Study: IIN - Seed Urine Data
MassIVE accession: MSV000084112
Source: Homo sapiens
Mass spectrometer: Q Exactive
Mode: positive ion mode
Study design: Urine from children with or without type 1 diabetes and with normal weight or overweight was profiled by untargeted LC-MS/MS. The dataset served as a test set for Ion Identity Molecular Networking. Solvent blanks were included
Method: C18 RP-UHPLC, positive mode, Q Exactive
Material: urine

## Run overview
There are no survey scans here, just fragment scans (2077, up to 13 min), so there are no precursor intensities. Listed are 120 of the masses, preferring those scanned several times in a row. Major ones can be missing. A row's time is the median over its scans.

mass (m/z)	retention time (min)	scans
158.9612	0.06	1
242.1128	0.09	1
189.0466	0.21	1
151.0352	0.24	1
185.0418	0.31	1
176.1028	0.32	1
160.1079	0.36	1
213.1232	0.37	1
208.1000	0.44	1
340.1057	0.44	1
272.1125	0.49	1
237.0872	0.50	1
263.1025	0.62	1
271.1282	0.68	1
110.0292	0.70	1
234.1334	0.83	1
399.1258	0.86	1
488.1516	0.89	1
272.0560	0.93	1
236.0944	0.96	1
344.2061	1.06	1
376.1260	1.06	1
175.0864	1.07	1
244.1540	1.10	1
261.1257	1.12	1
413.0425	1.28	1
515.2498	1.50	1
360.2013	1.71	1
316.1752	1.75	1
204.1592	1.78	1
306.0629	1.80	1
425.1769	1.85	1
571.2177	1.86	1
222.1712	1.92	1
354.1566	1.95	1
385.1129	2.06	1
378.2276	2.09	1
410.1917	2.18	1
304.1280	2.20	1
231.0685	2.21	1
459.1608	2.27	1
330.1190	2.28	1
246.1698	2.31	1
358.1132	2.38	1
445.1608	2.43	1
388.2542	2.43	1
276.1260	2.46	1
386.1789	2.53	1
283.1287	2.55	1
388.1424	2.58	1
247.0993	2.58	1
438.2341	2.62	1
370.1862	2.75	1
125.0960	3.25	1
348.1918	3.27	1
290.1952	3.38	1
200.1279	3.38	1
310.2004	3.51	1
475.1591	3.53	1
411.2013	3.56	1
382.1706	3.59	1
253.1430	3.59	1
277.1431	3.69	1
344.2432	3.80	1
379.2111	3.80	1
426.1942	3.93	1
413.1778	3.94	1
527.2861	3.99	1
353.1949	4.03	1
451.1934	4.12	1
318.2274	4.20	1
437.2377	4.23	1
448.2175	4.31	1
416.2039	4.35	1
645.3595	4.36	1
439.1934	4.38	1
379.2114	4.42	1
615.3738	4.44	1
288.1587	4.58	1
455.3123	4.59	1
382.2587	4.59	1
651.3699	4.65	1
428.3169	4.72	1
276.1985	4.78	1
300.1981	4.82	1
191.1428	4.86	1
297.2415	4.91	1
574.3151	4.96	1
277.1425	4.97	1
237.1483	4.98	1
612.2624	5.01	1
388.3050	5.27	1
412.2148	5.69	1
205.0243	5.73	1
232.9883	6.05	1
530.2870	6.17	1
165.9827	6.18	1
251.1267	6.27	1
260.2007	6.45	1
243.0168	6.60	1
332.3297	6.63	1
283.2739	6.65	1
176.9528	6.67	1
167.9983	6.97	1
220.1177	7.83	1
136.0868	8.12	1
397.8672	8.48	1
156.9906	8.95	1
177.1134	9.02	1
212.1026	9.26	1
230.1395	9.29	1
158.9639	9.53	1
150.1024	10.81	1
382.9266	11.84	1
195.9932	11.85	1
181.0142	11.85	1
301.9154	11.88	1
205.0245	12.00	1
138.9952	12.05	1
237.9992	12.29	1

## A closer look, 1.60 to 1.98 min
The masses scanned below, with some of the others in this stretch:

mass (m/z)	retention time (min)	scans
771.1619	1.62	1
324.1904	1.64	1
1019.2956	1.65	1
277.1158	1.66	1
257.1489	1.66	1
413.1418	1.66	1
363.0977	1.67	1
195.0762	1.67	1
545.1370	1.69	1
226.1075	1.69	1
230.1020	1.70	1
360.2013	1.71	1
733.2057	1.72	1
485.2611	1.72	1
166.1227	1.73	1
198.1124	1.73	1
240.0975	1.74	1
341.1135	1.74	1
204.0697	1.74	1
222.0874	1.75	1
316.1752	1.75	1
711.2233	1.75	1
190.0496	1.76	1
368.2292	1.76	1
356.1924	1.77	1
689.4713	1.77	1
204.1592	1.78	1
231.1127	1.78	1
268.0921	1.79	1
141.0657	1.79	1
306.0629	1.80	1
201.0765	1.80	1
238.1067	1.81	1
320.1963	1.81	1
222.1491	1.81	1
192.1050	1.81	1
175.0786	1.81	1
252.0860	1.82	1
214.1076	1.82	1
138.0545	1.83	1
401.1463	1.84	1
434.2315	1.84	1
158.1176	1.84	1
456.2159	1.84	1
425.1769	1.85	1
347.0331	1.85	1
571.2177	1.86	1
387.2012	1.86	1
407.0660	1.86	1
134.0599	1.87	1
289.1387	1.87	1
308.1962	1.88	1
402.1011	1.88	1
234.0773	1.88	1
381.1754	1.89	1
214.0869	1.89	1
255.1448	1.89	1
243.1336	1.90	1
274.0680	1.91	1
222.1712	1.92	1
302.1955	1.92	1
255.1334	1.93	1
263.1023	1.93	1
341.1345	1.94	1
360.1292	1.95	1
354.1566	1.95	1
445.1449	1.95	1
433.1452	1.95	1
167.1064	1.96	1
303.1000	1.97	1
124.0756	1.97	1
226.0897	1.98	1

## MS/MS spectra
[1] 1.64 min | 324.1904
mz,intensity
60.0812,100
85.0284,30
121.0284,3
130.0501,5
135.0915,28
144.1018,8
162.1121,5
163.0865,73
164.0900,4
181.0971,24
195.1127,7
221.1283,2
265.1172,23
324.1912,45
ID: Ion formula probably C16H26N3O4+.
Peak assignments:
60.0812: C3H10N+
85.0284: C4H5O2+
130.0501: C5H8NO3+
135.0915: C8H11N2+
144.1018: C7H14NO2+
162.1121: C7H16NO3+
163.0865: C9H11N2O+
181.0971: C9H13N2O2+
195.1127: C10H15N2O2+
265.1172: C13H17N2O4+
324.1912: precursor

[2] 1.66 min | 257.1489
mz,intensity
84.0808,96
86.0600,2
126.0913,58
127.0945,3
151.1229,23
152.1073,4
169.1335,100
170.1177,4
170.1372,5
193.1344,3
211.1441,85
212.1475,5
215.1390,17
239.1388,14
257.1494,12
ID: Ion formula probably C12H21N2O4+.
Peak assignments:
84.0808: C5H10N+
126.0913: C7H12NO+
151.1229: C9H15N2+
169.1335: C9H17N2O+
170.1177: C9H16NO2+
211.1441: C11H19N2O2+
215.1390: C10H19N2O3+
239.1388: C12H19N2O3+
257.1494: precursor

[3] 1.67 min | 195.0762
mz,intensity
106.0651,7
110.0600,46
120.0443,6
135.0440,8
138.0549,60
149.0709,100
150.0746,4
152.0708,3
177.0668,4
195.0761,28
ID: Likely formula C9H10N2O3 ([M+H]+, ion C9H11N2O3+).
Structure candidates for C9H10N2O3 [M+H]+, most likely first:
2-[(6-methylpyridine-2-carbonyl)amino]acetic acid, Cc1cccc(C(=O)NCC(=O)O)n1 (0.12)
Cc1ccnc(C(=O)OC(=O)CN)c1 (0.05)
other (0.83)
Peak assignments:
106.0651: C7H8N+
110.0600: C6H8NO+
120.0443: C7H6NO+
135.0440: C8H7O2+
138.0549: C7H8NO2+
149.0709: C8H9N2O+
195.0761: precursor

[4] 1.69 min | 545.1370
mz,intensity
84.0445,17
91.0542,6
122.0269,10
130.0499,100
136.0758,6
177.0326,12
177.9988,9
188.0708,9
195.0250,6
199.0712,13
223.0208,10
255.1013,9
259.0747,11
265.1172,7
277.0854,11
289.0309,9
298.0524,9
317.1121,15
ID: Likely formula C21H28N4O9S2 ([M+H]+, ion C21H29N4O9S2+).
Structure candidates for C21H28N4O9S2 [M+H]+, most likely first:
NC(CSSCC(NC(=O)CCC(NC(=O)Cc1ccccc1)C(=O)O)C(=O)NCC(=O)O)C(=O)O (in silico) (0.20)
other (0.80)
Peak assignments:
84.0445: C4H6NO+
91.0542: C7H7+
122.0269: C3H8NO2S+
130.0499: C5H8NO3+
136.0758: C8H10NO+
188.0708: C11H10NO2+
199.0712: C8H11N2O4+
265.1172: C13H17N2O4+

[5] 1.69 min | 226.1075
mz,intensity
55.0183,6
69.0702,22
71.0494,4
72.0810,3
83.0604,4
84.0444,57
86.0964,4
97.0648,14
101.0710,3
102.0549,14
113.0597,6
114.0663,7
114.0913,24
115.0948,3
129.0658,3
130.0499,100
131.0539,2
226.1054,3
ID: The ion is C11H16NO4+.
Peak assignments:
55.0183: C3H3O+
69.0702: C5H9+
84.0444: C4H6NO+
86.0964: C5H12N+
97.0648: C6H9O+
102.0549: C4H8NO2+
113.0597: C6H9O2+
114.0913: C6H12NO+
130.0499: C5H8NO3+
226.1054: precursor

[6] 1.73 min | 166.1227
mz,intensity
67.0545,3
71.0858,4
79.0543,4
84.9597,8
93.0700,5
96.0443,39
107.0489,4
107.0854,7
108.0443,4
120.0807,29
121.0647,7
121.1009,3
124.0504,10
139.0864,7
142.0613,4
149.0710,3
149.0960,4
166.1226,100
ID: The ion is C10H16NO+.
Peak assignments:
67.0545: C5H7+
71.0858: C5H11+
79.0543: C6H7+
93.0700: C7H9+
96.0443: C5H6NO+
107.0489: C7H7O+
107.0854: C8H11+
108.0443: C6H6NO+
120.0807: C8H10N+
121.0647: C8H9O+
121.1009: C9H13+
149.0960: C10H13O+
166.1226: precursor

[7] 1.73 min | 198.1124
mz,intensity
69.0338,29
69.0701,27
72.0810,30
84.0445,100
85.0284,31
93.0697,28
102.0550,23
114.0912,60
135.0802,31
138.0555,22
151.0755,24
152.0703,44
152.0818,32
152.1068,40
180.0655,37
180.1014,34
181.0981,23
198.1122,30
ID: Likely formula C10H15NO3 ([M+H]+, ion C10H16NO3+).
Peak assignments:
69.0338: C4H5O+
69.0701: C5H9+
72.0810: C4H10N+
84.0445: C4H6NO+
85.0284: C4H5O2+
93.0697: C7H9+
102.0550: C4H8NO2+
114.0912: C6H12NO+
135.0802: C9H11O+
138.0555: C7H8NO2+
151.0755: C9H11O2+
152.0703: C8H10NO2+
152.1068: C9H14NO+
180.1014: C10H14NO2+
198.1122: precursor

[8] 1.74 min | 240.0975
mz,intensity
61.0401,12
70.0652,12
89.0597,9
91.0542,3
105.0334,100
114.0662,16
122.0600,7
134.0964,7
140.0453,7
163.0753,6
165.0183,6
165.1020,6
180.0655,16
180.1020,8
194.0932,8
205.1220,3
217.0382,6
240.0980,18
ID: The ion is C10H14N3O4+.
Peak assignments:
70.0652: C4H8N+
89.0597: C4H9O2+
105.0334: C7H5O+
114.0662: C4H8N3O+
122.0600: C7H8NO+
134.0964: C9H12N+
140.0453: C5H6N3O2+
165.0183: C8H5O4+
165.1020: C9H13N2O+
180.0655: C9H10NO3+
194.0932: C9H12N3O2+
240.0980: precursor

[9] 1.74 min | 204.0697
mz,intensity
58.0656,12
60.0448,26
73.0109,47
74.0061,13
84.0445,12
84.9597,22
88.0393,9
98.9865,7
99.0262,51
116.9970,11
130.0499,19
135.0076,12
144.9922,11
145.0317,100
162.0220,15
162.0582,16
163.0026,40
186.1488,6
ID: Likely formula C8H13NO3S ([M+H]+, ion C8H14NO3S+).
Structure candidates for C8H13NO3S [M+H]+, most likely first:
3-acetyl-2-ethyl-1,3-thiazolidine-4-carboxylic acid, CCC1SCC(C(=O)O)N1C(C)=O (0.11)
N-acetyl-S-allylcysteine, C=CCSCC(NC(C)=O)C(=O)O (0.11)
other (0.78)
Peak assignments:
58.0656: C3H8N+
60.0448: C2H6NO+
73.0109: C3H5S+
74.0061: C2H4NS+
84.0445: C4H6NO+
88.0393: C3H6NO2+
99.0262: C5H7S+
130.0499: C5H8NO3+
145.0317: C6H9O2S+
162.0220: C5H8NO3S+
162.0582: C6H12NO2S+

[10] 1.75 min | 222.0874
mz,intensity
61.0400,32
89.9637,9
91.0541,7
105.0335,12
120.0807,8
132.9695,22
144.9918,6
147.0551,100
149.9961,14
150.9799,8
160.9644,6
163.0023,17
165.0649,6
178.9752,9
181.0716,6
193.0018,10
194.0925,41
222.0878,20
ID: The ion is C10H12N3O3+. This ion alone may not settle the call.
Peak assignments:
91.0541: C7H7+
105.0335: C7H5O+
120.0807: C8H10N+
147.0551: C8H7N2O+
165.0649: C8H9N2O2+
194.0925: C9H12N3O2+
222.0878: precursor

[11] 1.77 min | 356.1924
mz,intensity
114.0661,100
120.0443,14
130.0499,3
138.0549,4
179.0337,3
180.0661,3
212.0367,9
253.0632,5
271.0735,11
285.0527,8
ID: Ranked ion formulas (unconfirmed): C15H26N5O5+, score 0.17. Fragments with one fitting formula: 114.0661 C4H8N3O+.

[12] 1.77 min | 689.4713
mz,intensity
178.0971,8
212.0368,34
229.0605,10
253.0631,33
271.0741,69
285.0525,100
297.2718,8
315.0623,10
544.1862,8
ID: Ranked ion formulas (unconfirmed): C35H71NaO9P+, score 0.33.

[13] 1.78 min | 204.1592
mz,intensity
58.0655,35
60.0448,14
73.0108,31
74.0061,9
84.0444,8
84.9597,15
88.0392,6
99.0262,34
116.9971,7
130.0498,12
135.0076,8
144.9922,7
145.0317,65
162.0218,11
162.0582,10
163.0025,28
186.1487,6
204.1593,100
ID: Ion formula probably C10H22NO3+. Much of the strong signal is not assigned to this ion.

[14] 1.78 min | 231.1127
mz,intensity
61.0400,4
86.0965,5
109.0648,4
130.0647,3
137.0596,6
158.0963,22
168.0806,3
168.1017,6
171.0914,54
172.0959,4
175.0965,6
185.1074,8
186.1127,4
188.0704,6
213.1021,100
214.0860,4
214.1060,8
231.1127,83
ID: Likely formula C13H14N2O2 ([M+H]+, ion C13H15N2O2+).
Peak assignments:
109.0648: C7H9O+
137.0596: C8H9O2+
158.0963: C11H12N+
171.0914: C11H11N2+
185.1074: C12H13N2+
188.0704: C11H10NO2+
213.1021: C13H13N2O+
214.0860: C13H12NO2+
231.1127: precursor

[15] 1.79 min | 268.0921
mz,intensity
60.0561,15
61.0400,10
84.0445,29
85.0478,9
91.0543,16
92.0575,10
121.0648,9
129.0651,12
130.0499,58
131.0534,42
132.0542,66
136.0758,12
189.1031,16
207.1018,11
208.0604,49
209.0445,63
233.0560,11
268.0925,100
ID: Losses from the precursor: H2O + NH3 to 233.0560. Fragments with one fitting formula: 136.0758 C8H10NO+, 130.0499 C5H8NO3+, 129.0651 C5H9N2O2+, 84.0445 C4H6NO+.

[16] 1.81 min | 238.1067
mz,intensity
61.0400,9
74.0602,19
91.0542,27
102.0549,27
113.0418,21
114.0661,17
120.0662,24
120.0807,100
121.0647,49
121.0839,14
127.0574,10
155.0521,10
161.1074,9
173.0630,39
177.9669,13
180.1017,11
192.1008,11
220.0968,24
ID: Likely formula C12H15NO4 ([M+H]+, ion C12H16NO4+).
Structure candidates for C12H15NO4 [M+H]+, most likely first:
phenylacetylthreonine, CC(O)C(NC(=O)Cc1ccccc1)C(=O)O (0.13)
other (0.87)
Peak assignments:
74.0602: C3H8NO+
91.0542: C7H7+
102.0549: C4H8NO2+
120.0662: C4H10NO3+
120.0807: C8H10N+
121.0647: C8H9O+
180.1017: C10H14NO2+
220.0968: C12H14NO3+

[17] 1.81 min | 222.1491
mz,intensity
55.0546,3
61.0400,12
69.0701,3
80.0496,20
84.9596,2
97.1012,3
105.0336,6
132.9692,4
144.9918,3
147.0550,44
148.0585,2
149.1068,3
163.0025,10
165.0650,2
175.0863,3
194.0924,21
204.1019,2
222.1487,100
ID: Ion formula probably C13H20NO2+.

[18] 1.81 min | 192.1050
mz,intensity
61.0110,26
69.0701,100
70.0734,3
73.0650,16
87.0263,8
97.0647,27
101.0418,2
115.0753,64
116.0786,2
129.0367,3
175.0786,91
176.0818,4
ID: The ion is C8H18NO2S+.
Peak assignments:
61.0110: C2H5S+
69.0701: C5H9+
73.0650: C4H9O+
87.0263: C4H7S+
97.0647: C6H9O+
115.0753: C6H11O2+
175.0786: C8H15O2S+

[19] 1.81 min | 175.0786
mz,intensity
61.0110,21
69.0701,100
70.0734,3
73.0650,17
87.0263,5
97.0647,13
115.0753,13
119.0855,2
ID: The ion is C8H15O2S+.
Peak assignments:
61.0110: C2H5S+
69.0701: C5H9+
73.0650: C4H9O+
87.0263: C4H7S+
97.0647: C6H9O+
115.0753: C6H11O2+

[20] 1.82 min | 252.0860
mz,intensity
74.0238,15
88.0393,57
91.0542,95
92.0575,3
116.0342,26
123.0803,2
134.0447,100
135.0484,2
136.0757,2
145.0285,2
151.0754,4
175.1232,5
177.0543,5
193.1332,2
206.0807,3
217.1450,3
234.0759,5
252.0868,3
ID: Neutral formula C12H13NO5 ([M+H]+); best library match Phenylacetylaspartic acid, SMILES O=C(O)CC(NC(=O)Cc1ccccc1)C(=O)O. Isomers are not excluded.
Peak assignments:
74.0238: C2H4NO2+
88.0393: C3H6NO2+
91.0542: C7H7+ benzyl/tropylium
116.0342: C4H6NO3+
134.0447: C4H8NO4+
136.0757: C8H10NO+
206.0807: C11H12NO3+
234.0759: C12H12NO4+
252.0868: precursor

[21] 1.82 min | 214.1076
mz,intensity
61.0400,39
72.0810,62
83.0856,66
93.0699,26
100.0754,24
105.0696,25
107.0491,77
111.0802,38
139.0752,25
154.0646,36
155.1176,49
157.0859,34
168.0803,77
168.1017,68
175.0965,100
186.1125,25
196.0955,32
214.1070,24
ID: The ion is C10H16NO4+.
Peak assignments:
72.0810: C4H10N+
83.0856: C6H11+
93.0699: C7H9+
100.0754: C5H10NO+
105.0696: C8H9+
107.0491: C7H7O+
111.0802: C7H11O+
139.0752: C8H11O2+
157.0859: C8H13O3+
168.1017: C9H14NO2+
175.0965: C8H15O4+
186.1125: C9H16NO3+
214.1070: precursor

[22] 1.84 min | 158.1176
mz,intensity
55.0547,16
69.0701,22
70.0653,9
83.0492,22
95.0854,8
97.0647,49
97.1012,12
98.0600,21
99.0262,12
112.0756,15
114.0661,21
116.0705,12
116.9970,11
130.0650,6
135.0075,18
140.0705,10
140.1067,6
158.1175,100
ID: The ion is C8H16NO2+.
Peak assignments:
55.0547: C4H7+
69.0701: C5H9+
70.0653: C4H8N+
83.0492: C5H7O+
95.0854: C7H11+
97.0647: C6H9O+
97.1012: C7H13+
98.0600: C5H8NO+
112.0756: C6H10NO+
116.0705: C5H10NO2+
140.1067: C8H14NO+
158.1175: precursor

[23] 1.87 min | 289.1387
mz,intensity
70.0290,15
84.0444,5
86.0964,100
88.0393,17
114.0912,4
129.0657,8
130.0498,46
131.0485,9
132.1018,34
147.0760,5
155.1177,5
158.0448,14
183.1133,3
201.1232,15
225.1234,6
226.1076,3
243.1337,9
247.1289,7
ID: Likely formula C12H20N2O6 ([M+H]+, ion C12H21N2O6+). Class: Carboxylic acids and derivatives.
Peak assignments:
70.0290: C3H4NO+
84.0444: C4H6NO+
86.0964: C5H12N+
88.0393: C3H6NO2+
114.0912: C6H12NO+
129.0657: C5H9N2O2+
130.0498: C5H8NO3+
131.0485: C9H7O+
132.1018: C6H14NO2+
147.0760: C5H11N2O3+
155.1177: C8H15N2O+
158.0448: C6H8NO4+
201.1232: C9H17N2O3+
225.1234: C11H17N2O3+
243.1337: C11H19N2O4+
247.1289: C10H19N2O5+

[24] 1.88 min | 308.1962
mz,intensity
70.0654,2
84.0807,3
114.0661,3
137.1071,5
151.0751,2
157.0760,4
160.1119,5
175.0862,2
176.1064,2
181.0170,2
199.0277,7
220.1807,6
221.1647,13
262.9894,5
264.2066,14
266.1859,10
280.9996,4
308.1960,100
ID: Ion formula probably C16H26N3O3+.
Peak assignments:
70.0654: C4H8N+
84.0807: C5H10N+
114.0661: C4H8N3O+
137.1071: C8H13N2+
151.0751: C9H11O2+
157.0760: C10H9N2+
160.1119: C11H14N+
175.0862: C10H11N2O+
176.1064: C11H14NO+
220.1807: C13H22N3+
221.1647: C13H21N2O+
264.2066: C15H26N3O+
266.1859: C14H24N3O2+
308.1960: precursor

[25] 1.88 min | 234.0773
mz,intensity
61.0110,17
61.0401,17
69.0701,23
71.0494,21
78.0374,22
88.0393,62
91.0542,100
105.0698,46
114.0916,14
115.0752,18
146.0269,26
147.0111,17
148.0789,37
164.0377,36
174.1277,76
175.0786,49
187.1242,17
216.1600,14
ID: Fragments with one fitting formula: 105.0698 C8H9+, 91.0542 C7H7+, 88.0393 C3H6NO2+, 71.0494 C4H7O+, 69.0701 C5H9+.

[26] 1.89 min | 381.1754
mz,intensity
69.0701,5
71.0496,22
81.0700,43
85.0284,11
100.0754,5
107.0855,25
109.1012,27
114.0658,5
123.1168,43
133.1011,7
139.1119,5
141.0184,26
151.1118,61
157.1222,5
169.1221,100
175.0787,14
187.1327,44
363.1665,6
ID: Likely formula C16H28O10 ([M+H]+, ion C16H29O10+).
Peak assignments:
69.0701: C5H9+
71.0496: C4H7O+
81.0700: C6H9+
85.0284: C4H5O2+
107.0855: C8H11+
109.1012: C8H13+
123.1168: C9H15+
133.1011: C10H13+
139.1119: C9H15O+
141.0184: C6H5O4+
151.1118: C10H15O+
157.1222: C9H17O2+
169.1221: C10H17O2+
187.1327: C10H19O3+
363.1665: C16H27O9+

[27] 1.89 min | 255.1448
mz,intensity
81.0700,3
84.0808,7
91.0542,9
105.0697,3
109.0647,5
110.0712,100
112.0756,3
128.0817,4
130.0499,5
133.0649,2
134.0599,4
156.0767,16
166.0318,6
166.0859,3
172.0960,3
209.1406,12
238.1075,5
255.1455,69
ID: Likely formula C11H18N4O3 ([M+H]+, ion C11H19N4O3+).
Peak assignments:
84.0808: C5H10N+
91.0542: C7H7+
109.0647: C7H9O+
110.0712: C5H8N3+
128.0817: C5H10N3O+
130.0499: C5H8NO3+
156.0767: C6H10N3O2+
209.1406: C10H17N4O+
255.1455: precursor

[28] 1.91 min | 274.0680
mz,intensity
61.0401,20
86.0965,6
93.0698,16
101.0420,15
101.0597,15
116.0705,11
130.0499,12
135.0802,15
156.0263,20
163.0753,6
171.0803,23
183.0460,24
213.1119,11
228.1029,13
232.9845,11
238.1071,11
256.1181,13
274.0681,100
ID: The ion is C12H13NNaO5+. This ion alone may not settle the call.

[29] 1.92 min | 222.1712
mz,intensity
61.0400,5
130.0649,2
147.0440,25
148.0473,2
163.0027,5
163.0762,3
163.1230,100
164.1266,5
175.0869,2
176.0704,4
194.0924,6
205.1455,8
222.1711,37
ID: Ion formula probably C11H20N5+. The call may need more than this one scan.
Peak assignments:
163.1230: C10H15N2+
205.1455: C11H17N4+
222.1711: precursor

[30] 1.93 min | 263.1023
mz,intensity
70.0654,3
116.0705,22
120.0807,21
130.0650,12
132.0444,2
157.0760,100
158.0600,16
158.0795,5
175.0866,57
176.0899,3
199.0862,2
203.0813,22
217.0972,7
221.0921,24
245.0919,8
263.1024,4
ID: Likely formula C13H14N2O4 ([M+H]+, ion C13H15N2O4+).
Structure candidates for C13H14N2O4 [M+H]+, most likely first:
CC(=O)N1C(C(=O)O)CC2(O)c3ccccc3NC12 (0.40)
2-acetamido-3-(2-oxo-1,3-dihydroindol-3-yl)propanoic acid, CC(=O)NC(CC1C(=O)Nc2ccccc21)C(=O)O (0.16)
other (0.44)
Peak assignments:
116.0705: C5H10NO2+
120.0807: C8H10N+
130.0650: C9H8N+
157.0760: C10H9N2+
158.0600: C10H8NO+
175.0866: C10H11N2O+
203.0813: C11H11N2O2+
217.0972: C12H13N2O2+
221.0921: C11H13N2O3+
245.0919: C13H13N2O3+
263.1024: precursor

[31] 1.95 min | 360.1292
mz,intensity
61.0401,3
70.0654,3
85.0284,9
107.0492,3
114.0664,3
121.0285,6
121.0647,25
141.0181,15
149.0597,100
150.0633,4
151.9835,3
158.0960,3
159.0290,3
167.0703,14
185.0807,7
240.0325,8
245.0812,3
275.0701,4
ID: Likely formula C15H18O9 ([M+NH4]+, ion C15H22NO9+).
Structure candidates for C15H18O9 [M+NH4]+, most likely first:
O=C(CCc1cccc(O)c1)OC1OC(C(=O)O)C(O)C(O)C1O (0.10)
other (0.90)
Peak assignments:
85.0284: C4H5O2+
121.0285: C7H5O2+
121.0647: C8H9O+
141.0181: C6H5O4+
149.0597: C9H9O2+
167.0703: C9H11O3+
185.0807: C9H13O4+

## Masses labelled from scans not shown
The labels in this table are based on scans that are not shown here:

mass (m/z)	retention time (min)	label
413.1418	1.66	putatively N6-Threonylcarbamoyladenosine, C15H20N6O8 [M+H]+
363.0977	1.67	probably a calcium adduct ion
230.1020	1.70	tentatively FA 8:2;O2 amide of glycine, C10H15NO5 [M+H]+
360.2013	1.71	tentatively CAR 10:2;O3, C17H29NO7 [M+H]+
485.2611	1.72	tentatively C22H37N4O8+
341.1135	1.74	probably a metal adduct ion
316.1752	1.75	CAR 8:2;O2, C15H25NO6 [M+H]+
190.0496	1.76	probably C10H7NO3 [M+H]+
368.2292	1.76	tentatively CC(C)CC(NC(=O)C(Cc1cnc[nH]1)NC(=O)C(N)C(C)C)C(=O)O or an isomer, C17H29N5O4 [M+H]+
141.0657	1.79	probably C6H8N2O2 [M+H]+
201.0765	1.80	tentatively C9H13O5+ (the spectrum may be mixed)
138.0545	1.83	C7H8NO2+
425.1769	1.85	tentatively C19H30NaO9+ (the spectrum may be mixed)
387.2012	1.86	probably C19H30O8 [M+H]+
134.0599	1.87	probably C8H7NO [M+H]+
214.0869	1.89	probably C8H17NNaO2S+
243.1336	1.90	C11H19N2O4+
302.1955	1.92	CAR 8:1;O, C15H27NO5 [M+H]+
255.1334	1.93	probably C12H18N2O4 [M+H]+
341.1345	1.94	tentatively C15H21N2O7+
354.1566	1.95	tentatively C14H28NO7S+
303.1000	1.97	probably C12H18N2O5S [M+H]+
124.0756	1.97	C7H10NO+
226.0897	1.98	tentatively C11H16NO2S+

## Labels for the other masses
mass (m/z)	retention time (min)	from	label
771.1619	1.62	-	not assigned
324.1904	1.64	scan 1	tentatively C16H26N3O4+
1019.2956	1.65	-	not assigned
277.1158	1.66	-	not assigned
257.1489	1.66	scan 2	tentatively C12H21N2O4+
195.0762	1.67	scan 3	probably C9H10N2O3 [M+H]+
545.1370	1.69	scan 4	probably C21H28N4O9S2 [M+H]+
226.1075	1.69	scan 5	C11H16NO4+
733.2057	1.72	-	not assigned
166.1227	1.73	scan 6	C10H16NO+
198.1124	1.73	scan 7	probably C10H15NO3 [M+H]+
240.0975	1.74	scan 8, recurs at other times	C10H14N3O4+ (perhaps background, or a peak's tail)
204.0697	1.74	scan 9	probably C8H13NO3S [M+H]+
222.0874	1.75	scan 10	probably C10H12N3O3+
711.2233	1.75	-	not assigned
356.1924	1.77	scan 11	not assigned
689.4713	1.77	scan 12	not assigned
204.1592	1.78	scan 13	tentatively C10H22NO3+ (the spectrum may be mixed)
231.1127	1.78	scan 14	probably C13H14N2O2 [M+H]+
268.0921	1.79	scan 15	not assigned
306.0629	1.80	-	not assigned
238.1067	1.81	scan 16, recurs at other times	probably C12H15NO4 [M+H]+ (perhaps background, or a peak's tail)
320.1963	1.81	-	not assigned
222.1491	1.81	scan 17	tentatively C13H20NO2+
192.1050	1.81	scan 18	C8H18NO2S+
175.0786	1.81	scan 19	C8H15O2S+
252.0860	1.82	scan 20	putatively Phenylacetylaspartic acid, C12H13NO5 [M+H]+
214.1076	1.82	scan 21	C10H16NO4+
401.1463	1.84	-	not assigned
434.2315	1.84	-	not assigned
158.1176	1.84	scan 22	C8H16NO2+
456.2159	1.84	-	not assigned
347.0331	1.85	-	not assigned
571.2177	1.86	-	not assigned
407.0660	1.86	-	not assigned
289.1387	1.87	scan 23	probably C12H20N2O6 [M+H]+
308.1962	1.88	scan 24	tentatively C16H26N3O3+
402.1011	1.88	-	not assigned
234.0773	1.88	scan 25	not assigned
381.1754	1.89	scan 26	probably C16H28O10 [M+H]+
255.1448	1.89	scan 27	probably C11H18N4O3 [M+H]+
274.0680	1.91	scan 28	probably C12H13NNaO5+
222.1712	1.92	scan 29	tentatively C11H20N5+
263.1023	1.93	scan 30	probably C13H14N2O4 [M+H]+
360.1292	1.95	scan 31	probably C15H18O9 [M+NH4]+
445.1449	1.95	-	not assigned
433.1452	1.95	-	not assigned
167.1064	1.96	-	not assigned